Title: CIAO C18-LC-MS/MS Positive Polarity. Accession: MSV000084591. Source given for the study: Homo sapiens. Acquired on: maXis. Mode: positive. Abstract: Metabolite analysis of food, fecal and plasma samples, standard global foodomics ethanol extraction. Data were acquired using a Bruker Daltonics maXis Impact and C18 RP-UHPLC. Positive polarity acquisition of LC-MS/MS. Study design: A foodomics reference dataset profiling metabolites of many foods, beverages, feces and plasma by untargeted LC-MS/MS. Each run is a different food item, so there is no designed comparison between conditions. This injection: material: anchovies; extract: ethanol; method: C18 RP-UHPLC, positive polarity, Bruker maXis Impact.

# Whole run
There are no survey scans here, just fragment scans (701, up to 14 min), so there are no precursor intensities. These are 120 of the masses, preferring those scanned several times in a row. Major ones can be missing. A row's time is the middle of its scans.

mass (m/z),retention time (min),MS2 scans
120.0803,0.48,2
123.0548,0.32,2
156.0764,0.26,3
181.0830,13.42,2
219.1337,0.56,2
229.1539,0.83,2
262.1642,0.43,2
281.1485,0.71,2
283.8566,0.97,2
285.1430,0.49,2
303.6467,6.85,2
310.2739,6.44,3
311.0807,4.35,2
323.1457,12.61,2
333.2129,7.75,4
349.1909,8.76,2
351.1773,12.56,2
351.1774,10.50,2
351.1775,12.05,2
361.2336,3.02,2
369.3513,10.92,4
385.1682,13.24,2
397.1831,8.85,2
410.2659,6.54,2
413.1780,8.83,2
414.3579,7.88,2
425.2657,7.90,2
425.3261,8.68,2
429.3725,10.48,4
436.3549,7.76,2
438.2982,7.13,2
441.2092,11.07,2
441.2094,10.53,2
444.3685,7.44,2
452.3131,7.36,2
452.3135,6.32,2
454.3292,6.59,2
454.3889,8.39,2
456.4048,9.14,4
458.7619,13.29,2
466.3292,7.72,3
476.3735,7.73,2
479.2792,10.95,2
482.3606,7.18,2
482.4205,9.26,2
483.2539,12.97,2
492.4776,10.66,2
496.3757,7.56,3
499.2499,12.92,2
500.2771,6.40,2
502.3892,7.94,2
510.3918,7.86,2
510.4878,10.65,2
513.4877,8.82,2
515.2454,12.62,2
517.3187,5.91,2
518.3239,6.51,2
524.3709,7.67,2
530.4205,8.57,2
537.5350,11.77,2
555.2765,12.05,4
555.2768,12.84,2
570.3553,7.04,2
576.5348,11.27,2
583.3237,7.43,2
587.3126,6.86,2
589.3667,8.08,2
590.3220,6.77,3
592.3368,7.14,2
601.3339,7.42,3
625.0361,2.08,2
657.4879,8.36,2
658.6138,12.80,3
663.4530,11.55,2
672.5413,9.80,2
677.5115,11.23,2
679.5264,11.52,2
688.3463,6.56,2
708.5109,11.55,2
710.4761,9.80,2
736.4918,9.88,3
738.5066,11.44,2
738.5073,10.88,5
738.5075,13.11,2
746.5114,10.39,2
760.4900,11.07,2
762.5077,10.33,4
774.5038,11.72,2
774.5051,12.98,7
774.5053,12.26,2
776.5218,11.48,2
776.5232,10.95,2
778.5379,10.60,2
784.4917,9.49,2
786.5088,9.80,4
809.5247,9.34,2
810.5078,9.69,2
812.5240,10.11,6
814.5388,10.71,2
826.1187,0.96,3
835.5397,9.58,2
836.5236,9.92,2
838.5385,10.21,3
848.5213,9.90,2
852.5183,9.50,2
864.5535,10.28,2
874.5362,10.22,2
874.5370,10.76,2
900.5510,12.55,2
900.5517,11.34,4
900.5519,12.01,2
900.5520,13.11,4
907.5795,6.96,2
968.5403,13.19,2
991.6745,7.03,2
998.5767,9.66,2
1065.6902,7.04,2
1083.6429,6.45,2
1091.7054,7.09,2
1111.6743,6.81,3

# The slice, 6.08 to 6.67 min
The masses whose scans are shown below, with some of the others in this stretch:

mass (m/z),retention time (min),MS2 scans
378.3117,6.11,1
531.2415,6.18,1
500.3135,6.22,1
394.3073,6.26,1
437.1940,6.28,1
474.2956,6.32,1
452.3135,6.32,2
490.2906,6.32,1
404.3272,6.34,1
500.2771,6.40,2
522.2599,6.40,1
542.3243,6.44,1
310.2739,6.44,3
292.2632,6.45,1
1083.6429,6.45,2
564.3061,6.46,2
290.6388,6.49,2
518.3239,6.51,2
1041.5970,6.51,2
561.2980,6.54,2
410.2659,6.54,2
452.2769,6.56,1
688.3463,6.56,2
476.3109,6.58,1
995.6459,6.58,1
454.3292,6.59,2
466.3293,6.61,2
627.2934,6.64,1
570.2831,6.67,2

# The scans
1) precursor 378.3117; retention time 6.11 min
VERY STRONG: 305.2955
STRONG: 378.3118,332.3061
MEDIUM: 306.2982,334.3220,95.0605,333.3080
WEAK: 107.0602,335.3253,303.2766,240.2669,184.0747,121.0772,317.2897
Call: Likely formula C22H39N3O2 ([M+H]+, ion C22H40N3O2+). Confidence 0.97. Likely class: Carboxylic acids and derivatives.
Peak assignments: m/z 95.0605 C5H7N2+; m/z 107.0602 C6H7N2+; m/z 305.2955 C20H37N2+ (loss of C2H3NO2); m/z 332.3061 C21H38N3+ (loss of CH2O2); m/z 334.3220 C21H40N3+ (loss of CO2); m/z 378.3118 C22H40N3O2+ precursor
Possible structures for C22H39N3O2 [M+H]+ (probability): CCCCCCCCCCCCCCCC1NC(C(=O)O)Cc2[nH]cnc21 (in silico) (0.19); none of these (0.81)

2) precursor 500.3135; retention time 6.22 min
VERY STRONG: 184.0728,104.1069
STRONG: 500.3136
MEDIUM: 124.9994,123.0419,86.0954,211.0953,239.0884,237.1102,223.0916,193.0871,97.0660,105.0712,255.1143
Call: Tentative composition C26H47NO6P+. Confidence 0.90. Likely class: Glycerophospholipids.
Peak assignments: m/z 86.0954 C5H12N+; m/z 104.1069 C5H14NO+; m/z 124.9994 C2H6O4P+; m/z 193.0871 C14H11N+•; m/z 255.1143 C13H20O3P+; m/z 500.3136 C26H47NO6P+ precursor

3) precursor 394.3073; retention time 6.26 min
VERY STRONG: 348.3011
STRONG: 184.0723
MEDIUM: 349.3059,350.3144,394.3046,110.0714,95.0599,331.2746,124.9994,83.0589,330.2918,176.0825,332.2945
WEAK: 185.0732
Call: Neutral losses: CH2O2 to 348.3011. Fragments with one fitting formula: 95.0599 C5H7N2+. Ranked ion formulas (unconfirmed): C20H45NO4P+ 0.21.

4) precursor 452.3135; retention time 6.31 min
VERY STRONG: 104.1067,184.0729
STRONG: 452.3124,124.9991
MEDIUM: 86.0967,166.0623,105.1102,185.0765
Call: A weak lead: LPC O-14:1, C22H46NO6P, [M+H]+. Confidence 0.57.
Peak assignments: m/z 86.0967 C5H12N+; m/z 104.1067 C5H14NO+; m/z 124.9991 C2H6O4P+; m/z 166.0623 C5H13NO3P+; m/z 452.3124 C22H47NO6P+ precursor

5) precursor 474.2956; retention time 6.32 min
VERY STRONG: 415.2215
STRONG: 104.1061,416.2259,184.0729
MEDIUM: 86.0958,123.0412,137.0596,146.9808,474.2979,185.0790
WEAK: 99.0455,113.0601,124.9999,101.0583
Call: Comes out with scan 4, and together they fit one molecule, C22H46NO6P, as [M+H]+ there and [M+Na]+ here. Likely the lipid LPC O-14:1 (C22H46NO6P, [M+Na]+). Confidence 0.75.
Peak assignments: m/z 86.0958 C5H12N+; m/z 104.1061 C5H14NO+; m/z 113.0601 C6H9O2+; m/z 123.0412 C5H8NaO2+; m/z 137.0596 C8H9O2+; m/z 146.9808 C2H5NaO4P+; m/z 415.2215 C19H37NaO6P+ (loss of C3H9N); m/z 474.2979 C22H46NNaO6P+ precursor

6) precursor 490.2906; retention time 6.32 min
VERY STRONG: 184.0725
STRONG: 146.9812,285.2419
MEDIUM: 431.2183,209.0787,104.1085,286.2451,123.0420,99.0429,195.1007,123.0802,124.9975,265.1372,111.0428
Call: Ion formula C22H46NNaO7P+; adduct and structure open. Confidence 1.00. Likely class: Glycerophospholipids.
Peak assignments: m/z 99.0429 C5H7O2+; m/z 111.0428 C6H7O2+; m/z 123.0420 C5H8NaO2+; m/z 123.0802 C8H11O+; m/z 146.9812 C2H5NaO4P+; m/z 195.1007 C11H15O3+; m/z 285.2419 C17H33O3+

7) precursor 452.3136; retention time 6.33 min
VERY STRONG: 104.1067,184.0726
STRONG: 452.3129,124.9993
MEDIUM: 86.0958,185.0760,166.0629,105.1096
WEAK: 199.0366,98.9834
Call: Elutes with scan 5, and together they fit one molecule, C22H46NO6P, as [M+Na]+ there and [M+H]+ here. A weak lead: LPC O-14:1, C22H46NO6P, [M+H]+. Confidence 0.57.
Peak assignments: m/z 86.0958 C5H12N+; m/z 104.1067 C5H14NO+; m/z 124.9993 C2H6O4P+; m/z 166.0629 C5H13NO3P+; m/z 452.3129 C22H47NO6P+ precursor

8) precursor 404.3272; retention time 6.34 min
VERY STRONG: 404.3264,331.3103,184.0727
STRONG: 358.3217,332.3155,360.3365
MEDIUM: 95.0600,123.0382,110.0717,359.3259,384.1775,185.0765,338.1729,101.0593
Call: Neutral losses: CO2 to 360.3365, CH2O2 to 358.3217. Fragments with one fitting formula: 101.0593 C5H9O2+, 95.0600 C5H7N2+.

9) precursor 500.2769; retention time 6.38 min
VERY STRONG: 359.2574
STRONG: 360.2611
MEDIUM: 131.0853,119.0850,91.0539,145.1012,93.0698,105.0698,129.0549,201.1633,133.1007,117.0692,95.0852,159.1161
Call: Fragments are those of a lysophosphatidylethanolamine. Mass fits LPE 20:5, C25H42NO7P, as [M+H]+.
Peak assignments: m/z 91.0539 C7H7+; m/z 93.0698 C7H9+; m/z 95.0852 C7H11+; m/z 105.0698 C8H9+; m/z 117.0692 C9H9+; m/z 119.0850 C9H11+; m/z 129.0549 C6H9O3+; m/z 131.0853 C10H11+; m/z 133.1007 C10H13+; m/z 145.1012 C11H13+; m/z 159.1161 C12H15+; m/z 201.1633 C15H21+; m/z 359.2574 C23H35O3+

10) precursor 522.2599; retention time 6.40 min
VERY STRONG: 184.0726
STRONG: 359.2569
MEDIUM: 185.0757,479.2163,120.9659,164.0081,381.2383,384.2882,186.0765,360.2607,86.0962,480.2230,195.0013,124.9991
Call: Elutes with scan 9, and the two masses fit one molecule, C25H42NO7P, as [M+H]+ there and [M+Na]+ here. That would make the ion C25H42NNaO7P+.
Peak assignments: m/z 86.0962 C5H12N+; m/z 164.0081 C2H8NNaO4P+; m/z 359.2569 C23H35O3+; m/z 381.2383 C23H34NaO3+; m/z 479.2163 C23H37NaO7P+ (loss of C2H5N)

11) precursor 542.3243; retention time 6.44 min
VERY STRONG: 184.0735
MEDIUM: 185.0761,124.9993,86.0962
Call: Likely the lipid LPC 20:5 (C28H48NO7P, [M+H]+). Confidence 0.82.
Peak assignments: m/z 86.0962 C5H12N+; m/z 124.9993 C2H6O4P+

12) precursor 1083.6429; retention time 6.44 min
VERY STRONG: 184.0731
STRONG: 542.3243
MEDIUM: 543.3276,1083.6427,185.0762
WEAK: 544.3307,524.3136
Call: Elutes with scan 11, and the two masses fit one molecule, C28H48NO7P, as [M+H]+ there and [2M+H]+ here. That would make the ion C56H97N2O14P2+.

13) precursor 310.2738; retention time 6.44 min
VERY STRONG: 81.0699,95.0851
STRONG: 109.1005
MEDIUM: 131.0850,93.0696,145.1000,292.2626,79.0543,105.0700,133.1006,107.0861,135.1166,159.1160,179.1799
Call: Ion formula C19H36NO2+; adduct and structure open. Confidence 1.00.
Peak assignments: m/z 79.0543 C6H7+; m/z 81.0699 C6H9+; m/z 93.0696 C7H9+; m/z 95.0851 C7H11+; m/z 105.0700 C8H9+; m/z 107.0861 C8H11+; m/z 109.1005 C8H13+; m/z 131.0850 C10H11+; m/z 133.1006 C10H13+; m/z 135.1166 C10H15+; m/z 145.1000 C11H13+; m/z 159.1160 C12H15+; m/z 292.2626 C19H34NO+ (loss of H2O)

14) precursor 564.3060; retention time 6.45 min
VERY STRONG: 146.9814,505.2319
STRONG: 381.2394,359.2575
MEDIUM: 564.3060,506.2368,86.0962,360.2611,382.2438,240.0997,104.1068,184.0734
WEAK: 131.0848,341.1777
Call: Appears at about the same time as scan 11, and together they fit one molecule, C28H48NO7P, as [M+H]+ there and [M+Na]+ here. Likely the lipid LPC 20:5 (C28H48NO7P, [M+Na]+). Confidence 0.83.
Peak assignments: m/z 86.0962 C5H12N+; m/z 104.1068 C5H14NO+; m/z 131.0848 C10H11+; m/z 146.9814 C2H5NaO4P+; m/z 359.2575 C23H35O3+; m/z 505.2319 C25H39NaO7P+ (loss of C3H9N); m/z 564.3060 C28H48NNaO7P+ precursor

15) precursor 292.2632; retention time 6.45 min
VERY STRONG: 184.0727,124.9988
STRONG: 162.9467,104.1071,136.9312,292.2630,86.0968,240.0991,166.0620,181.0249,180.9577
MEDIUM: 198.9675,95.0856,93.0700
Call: Fragments with one fitting formula: 104.1071 C5H14NO+, 95.0856 C7H11+, 93.0700 C7H9+, 86.0968 C5H12N+.

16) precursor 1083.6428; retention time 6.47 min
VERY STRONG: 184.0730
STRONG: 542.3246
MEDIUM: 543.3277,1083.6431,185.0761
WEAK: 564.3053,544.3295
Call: Comes out with scan 11, and together they fit one molecule, C28H48NO7P, as [M+H]+ there and [2M+H]+ here. That would make the ion C56H97N2O14P2+.

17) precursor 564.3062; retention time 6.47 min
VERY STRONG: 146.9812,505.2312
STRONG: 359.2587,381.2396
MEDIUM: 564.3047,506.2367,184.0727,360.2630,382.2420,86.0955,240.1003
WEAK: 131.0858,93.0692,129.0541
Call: Elutes with scan 11, and together they fit one molecule, C28H48NO7P, as [M+H]+ there and [M+Na]+ here. Likely the lipid LPC 20:5 (C28H48NO7P, [M+Na]+). Confidence 0.83.
Peak assignments: m/z 86.0955 C5H12N+; m/z 93.0692 C7H9+; m/z 131.0858 C10H11+; m/z 146.9812 C2H5NaO4P+; m/z 240.1003 C15H14NO2+; m/z 505.2312 C25H39NaO7P+ (loss of C3H9N); m/z 564.3047 C28H48NNaO7P+ precursor

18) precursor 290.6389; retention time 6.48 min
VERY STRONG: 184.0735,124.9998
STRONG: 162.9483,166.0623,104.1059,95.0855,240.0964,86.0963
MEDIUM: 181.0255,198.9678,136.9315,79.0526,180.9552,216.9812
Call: Fragments with one fitting formula: 86.0963 C5H12N+.

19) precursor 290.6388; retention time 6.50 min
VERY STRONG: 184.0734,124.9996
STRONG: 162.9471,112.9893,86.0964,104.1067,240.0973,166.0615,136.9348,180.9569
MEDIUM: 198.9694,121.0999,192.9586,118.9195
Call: Fragments with one fitting formula: 86.0964 C5H12N+.

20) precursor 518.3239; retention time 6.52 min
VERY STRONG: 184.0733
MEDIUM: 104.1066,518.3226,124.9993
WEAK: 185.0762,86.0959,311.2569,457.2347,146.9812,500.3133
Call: Likely formula C26H48NO7P ([M+H]+, ion C26H49NO7P+). Confidence 0.88. Likely class: Glycerophospholipids.
Peak assignments: m/z 86.0959 C5H12N+; m/z 104.1066 C5H14NO+; m/z 124.9993 C2H6O4P+; m/z 518.3226 C26H49NO7P+ precursor

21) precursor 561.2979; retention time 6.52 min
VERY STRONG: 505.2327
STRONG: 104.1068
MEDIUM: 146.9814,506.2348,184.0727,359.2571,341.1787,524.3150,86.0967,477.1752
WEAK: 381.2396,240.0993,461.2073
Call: Neutral losses: C4H8 to 505.2327. Fragments with one fitting formula: 104.1068 C5H14NO+, 86.0967 C5H12N+.

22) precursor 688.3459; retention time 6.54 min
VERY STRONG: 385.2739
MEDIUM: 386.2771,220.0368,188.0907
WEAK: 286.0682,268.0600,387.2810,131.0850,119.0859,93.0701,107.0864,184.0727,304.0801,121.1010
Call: Tentative composition C33H55NO12P+. Confidence 0.66.
Peak assignments: m/z 188.0907 C8H14NO4+; m/z 220.0368 C7H11NO5P+; m/z 385.2739 C25H37O3+
Possible structures for C33H54NO12P [M+H]+ (probability): CCC=CCC=CCC=CCC=CCC=CCC=CCCC(=O)OC(CO)COP(=O)(O)OCCNCC1(O)OCC(O)C(O)C1O (0.33); CCC=CCC=CCC=CCC=CCC=CCC=CCCC(=O)OCC(O)COP(=O)(O)OCCNCC1(O)OCC(O)C(O)C1O (0.14); none of these (0.53)

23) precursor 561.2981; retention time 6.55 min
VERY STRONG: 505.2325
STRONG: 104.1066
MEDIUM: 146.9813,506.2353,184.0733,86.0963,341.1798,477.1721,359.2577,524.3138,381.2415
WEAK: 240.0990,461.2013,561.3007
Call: Fragments with one fitting formula: 104.1066 C5H14NO+, 86.0963 C5H12N+.

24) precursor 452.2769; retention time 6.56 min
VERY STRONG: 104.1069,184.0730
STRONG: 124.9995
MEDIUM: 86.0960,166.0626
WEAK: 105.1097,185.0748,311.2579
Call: LPC 13:1, C21H42NO7P, [M+H]+; lysophosphatidylcholine by its class-specific fragments. Double-bond position and branching are not determined.
Peak assignments: m/z 86.0960 C5H12N+; m/z 104.1069 C5H14NO+; m/z 124.9995 C2H6O4P+; m/z 166.0626 C5H13NO3P+

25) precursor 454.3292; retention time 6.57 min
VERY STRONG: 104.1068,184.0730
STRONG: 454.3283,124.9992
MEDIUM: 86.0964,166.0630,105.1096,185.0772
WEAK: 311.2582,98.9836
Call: Ion formula C22H49NO6P+; adduct and structure open. Confidence 1.00. Likely class: Glycerophospholipids.
Peak assignments: m/z 86.0964 C5H12N+; m/z 104.1068 C5H14NO+; m/z 124.9992 C2H6O4P+; m/z 166.0630 C5H13NO3P+; m/z 454.3283 C22H49NO6P+ precursor

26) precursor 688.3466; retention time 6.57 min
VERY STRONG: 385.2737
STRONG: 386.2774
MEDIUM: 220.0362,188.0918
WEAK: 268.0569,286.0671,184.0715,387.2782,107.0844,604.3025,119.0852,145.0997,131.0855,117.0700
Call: Tentative composition C33H55NO12P+. Confidence 0.66.
Peak assignments: m/z 188.0918 C8H14NO4+; m/z 220.0362 C7H11NO5P+; m/z 268.0569 C8H15NO7P+; m/z 286.0671 C8H17NO8P+; m/z 385.2737 C25H37O3+
Possible structures for C33H54NO12P [M+H]+ (probability): CCC=CCC=CCC=CCC=CCC=CCC=CCCC(=O)OC(CO)COP(=O)(O)OCCNCC1(O)OCC(O)C(O)C1O (0.33); CCC=CCC=CCC=CCC=CCC=CCC=CCCC(=O)OCC(O)COP(=O)(O)OCCNCC1(O)OCC(O)C(O)C1O (0.14); none of these (0.53)

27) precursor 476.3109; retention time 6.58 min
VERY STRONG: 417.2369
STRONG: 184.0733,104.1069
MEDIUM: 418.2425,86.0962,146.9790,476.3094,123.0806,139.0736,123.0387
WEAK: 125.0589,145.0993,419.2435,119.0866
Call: A weak lead: LPC O-14:0, C22H48NO6P, [M+Na]+. Confidence 0.70.
Peak assignments: m/z 86.0962 C5H12N+; m/z 104.1069 C5H14NO+; m/z 123.0806 C8H11O+; m/z 125.0589 C7H9O2+; m/z 417.2369 C19H39NaO6P+ (loss of C3H9N); m/z 476.3094 C22H48NNaO6P+ precursor

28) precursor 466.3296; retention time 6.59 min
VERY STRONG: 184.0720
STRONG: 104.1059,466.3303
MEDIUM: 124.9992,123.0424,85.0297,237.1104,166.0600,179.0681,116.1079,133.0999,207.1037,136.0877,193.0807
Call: Likely the lipid LPC O-15:1 (C23H48NO6P, [M+H]+). This scan alone may not settle the call. Confidence 0.71.
Peak assignments: m/z 104.1059 C5H14NO+; m/z 124.9992 C2H6O4P+; m/z 133.0999 C10H13+; m/z 466.3303 C23H49NO6P+ precursor

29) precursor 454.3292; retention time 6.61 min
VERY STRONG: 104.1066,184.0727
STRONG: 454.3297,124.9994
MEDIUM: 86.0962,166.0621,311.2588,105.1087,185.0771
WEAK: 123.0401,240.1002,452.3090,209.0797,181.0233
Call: Elutes with scan 27, and the two masses fit one molecule, C22H48NO6P, as [M+Na]+ there and [M+H]+ here. Likely the lipid LPC O-14:0 (C22H48NO6P, [M+H]+). Confidence 0.79.
Peak assignments: m/z 86.0962 C5H12N+; m/z 104.1066 C5H14NO+; m/z 124.9994 C2H6O4P+; m/z 166.0621 C5H13NO3P+; m/z 454.3297 C22H49NO6P+ precursor

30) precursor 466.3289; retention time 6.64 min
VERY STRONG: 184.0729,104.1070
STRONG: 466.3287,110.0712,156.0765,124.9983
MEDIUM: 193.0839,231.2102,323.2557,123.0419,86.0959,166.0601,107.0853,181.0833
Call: Likely the lipid LPC O-15:1 (C23H48NO6P, [M+H]+). Confidence 0.76.
Peak assignments: m/z 86.0959 C5H12N+; m/z 104.1070 C5H14NO+; m/z 107.0853 C8H11+; m/z 231.2102 C17H27+; m/z 466.3287 C23H49NO6P+ precursor

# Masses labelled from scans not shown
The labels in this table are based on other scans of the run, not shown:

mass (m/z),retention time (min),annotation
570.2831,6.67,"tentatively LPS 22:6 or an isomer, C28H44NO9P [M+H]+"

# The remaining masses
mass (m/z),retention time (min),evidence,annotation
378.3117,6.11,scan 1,probably C22H39N3O2 [M+H]+
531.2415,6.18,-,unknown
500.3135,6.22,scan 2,tentatively C26H47NO6P+
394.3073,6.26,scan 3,unknown
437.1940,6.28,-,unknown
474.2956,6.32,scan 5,"likely LPC O-14:1, C22H46NO6P [M+Na]+"
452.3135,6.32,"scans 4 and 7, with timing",probably [M+H]+ of the molecule that gives 474.2956 (likely LPC O-14:1)
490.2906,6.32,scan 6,C22H46NNaO7P+
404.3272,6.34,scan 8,unknown
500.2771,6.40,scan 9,"LPE 20:5, C25H42NO7P [M+H]+"
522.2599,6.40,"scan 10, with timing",probably [M+Na]+ of the molecule that gives 500.2771 (LPE 20:5)
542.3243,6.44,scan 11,"likely LPC 20:5, C28H48NO7P [M+H]+"
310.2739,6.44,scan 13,C19H36NO2+
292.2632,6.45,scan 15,unknown
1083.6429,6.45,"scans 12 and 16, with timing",probably [2M+H]+ of the molecule that gives 542.3243 (likely LPC 20:5)
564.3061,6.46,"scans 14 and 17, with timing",probably [M+Na]+ of the molecule that gives 542.3243 (likely LPC 20:5)
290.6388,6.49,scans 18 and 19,unknown
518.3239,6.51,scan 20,probably C26H48NO7P [M+H]+
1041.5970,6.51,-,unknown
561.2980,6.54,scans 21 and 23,unknown
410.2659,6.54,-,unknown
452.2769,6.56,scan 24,"LPC 13:1, C21H42NO7P [M+H]+"
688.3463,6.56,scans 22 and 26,tentatively C33H55NO12P+
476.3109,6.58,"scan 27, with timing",probably [M+Na]+ of the molecule that gives 454.3292 (likely LPC O-14:0)
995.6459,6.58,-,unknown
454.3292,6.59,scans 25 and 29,"likely LPC O-14:0, C22H48NO6P [M+H]+"
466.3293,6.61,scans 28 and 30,"likely LPC O-15:1, C23H48NO6P [M+H]+"
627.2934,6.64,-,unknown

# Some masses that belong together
- At 6.32 min, 2 masses probably come from one molecule, likely LPC O-14:1 (C22H46NO6P): 474.2956 [M+Na]+ and 452.3135 [M+H]+.
- At 6.40 min, 2 masses probably come from one molecule, LPE 20:5 (C25H42NO7P): 500.2771 [M+H]+ and 522.2599 [M+Na]+.
- At 6.44 min, 3 masses probably come from one molecule, likely LPC 20:5 (C28H48NO7P): 542.3243 [M+H]+, 564.3061 [M+Na]+ and 1083.6429 [2M+H]+.
- At 6.59 min, 2 masses probably come from one molecule, likely LPC O-14:0 (C22H48NO6P): 454.3292 [M+H]+ and 476.3109 [M+Na]+.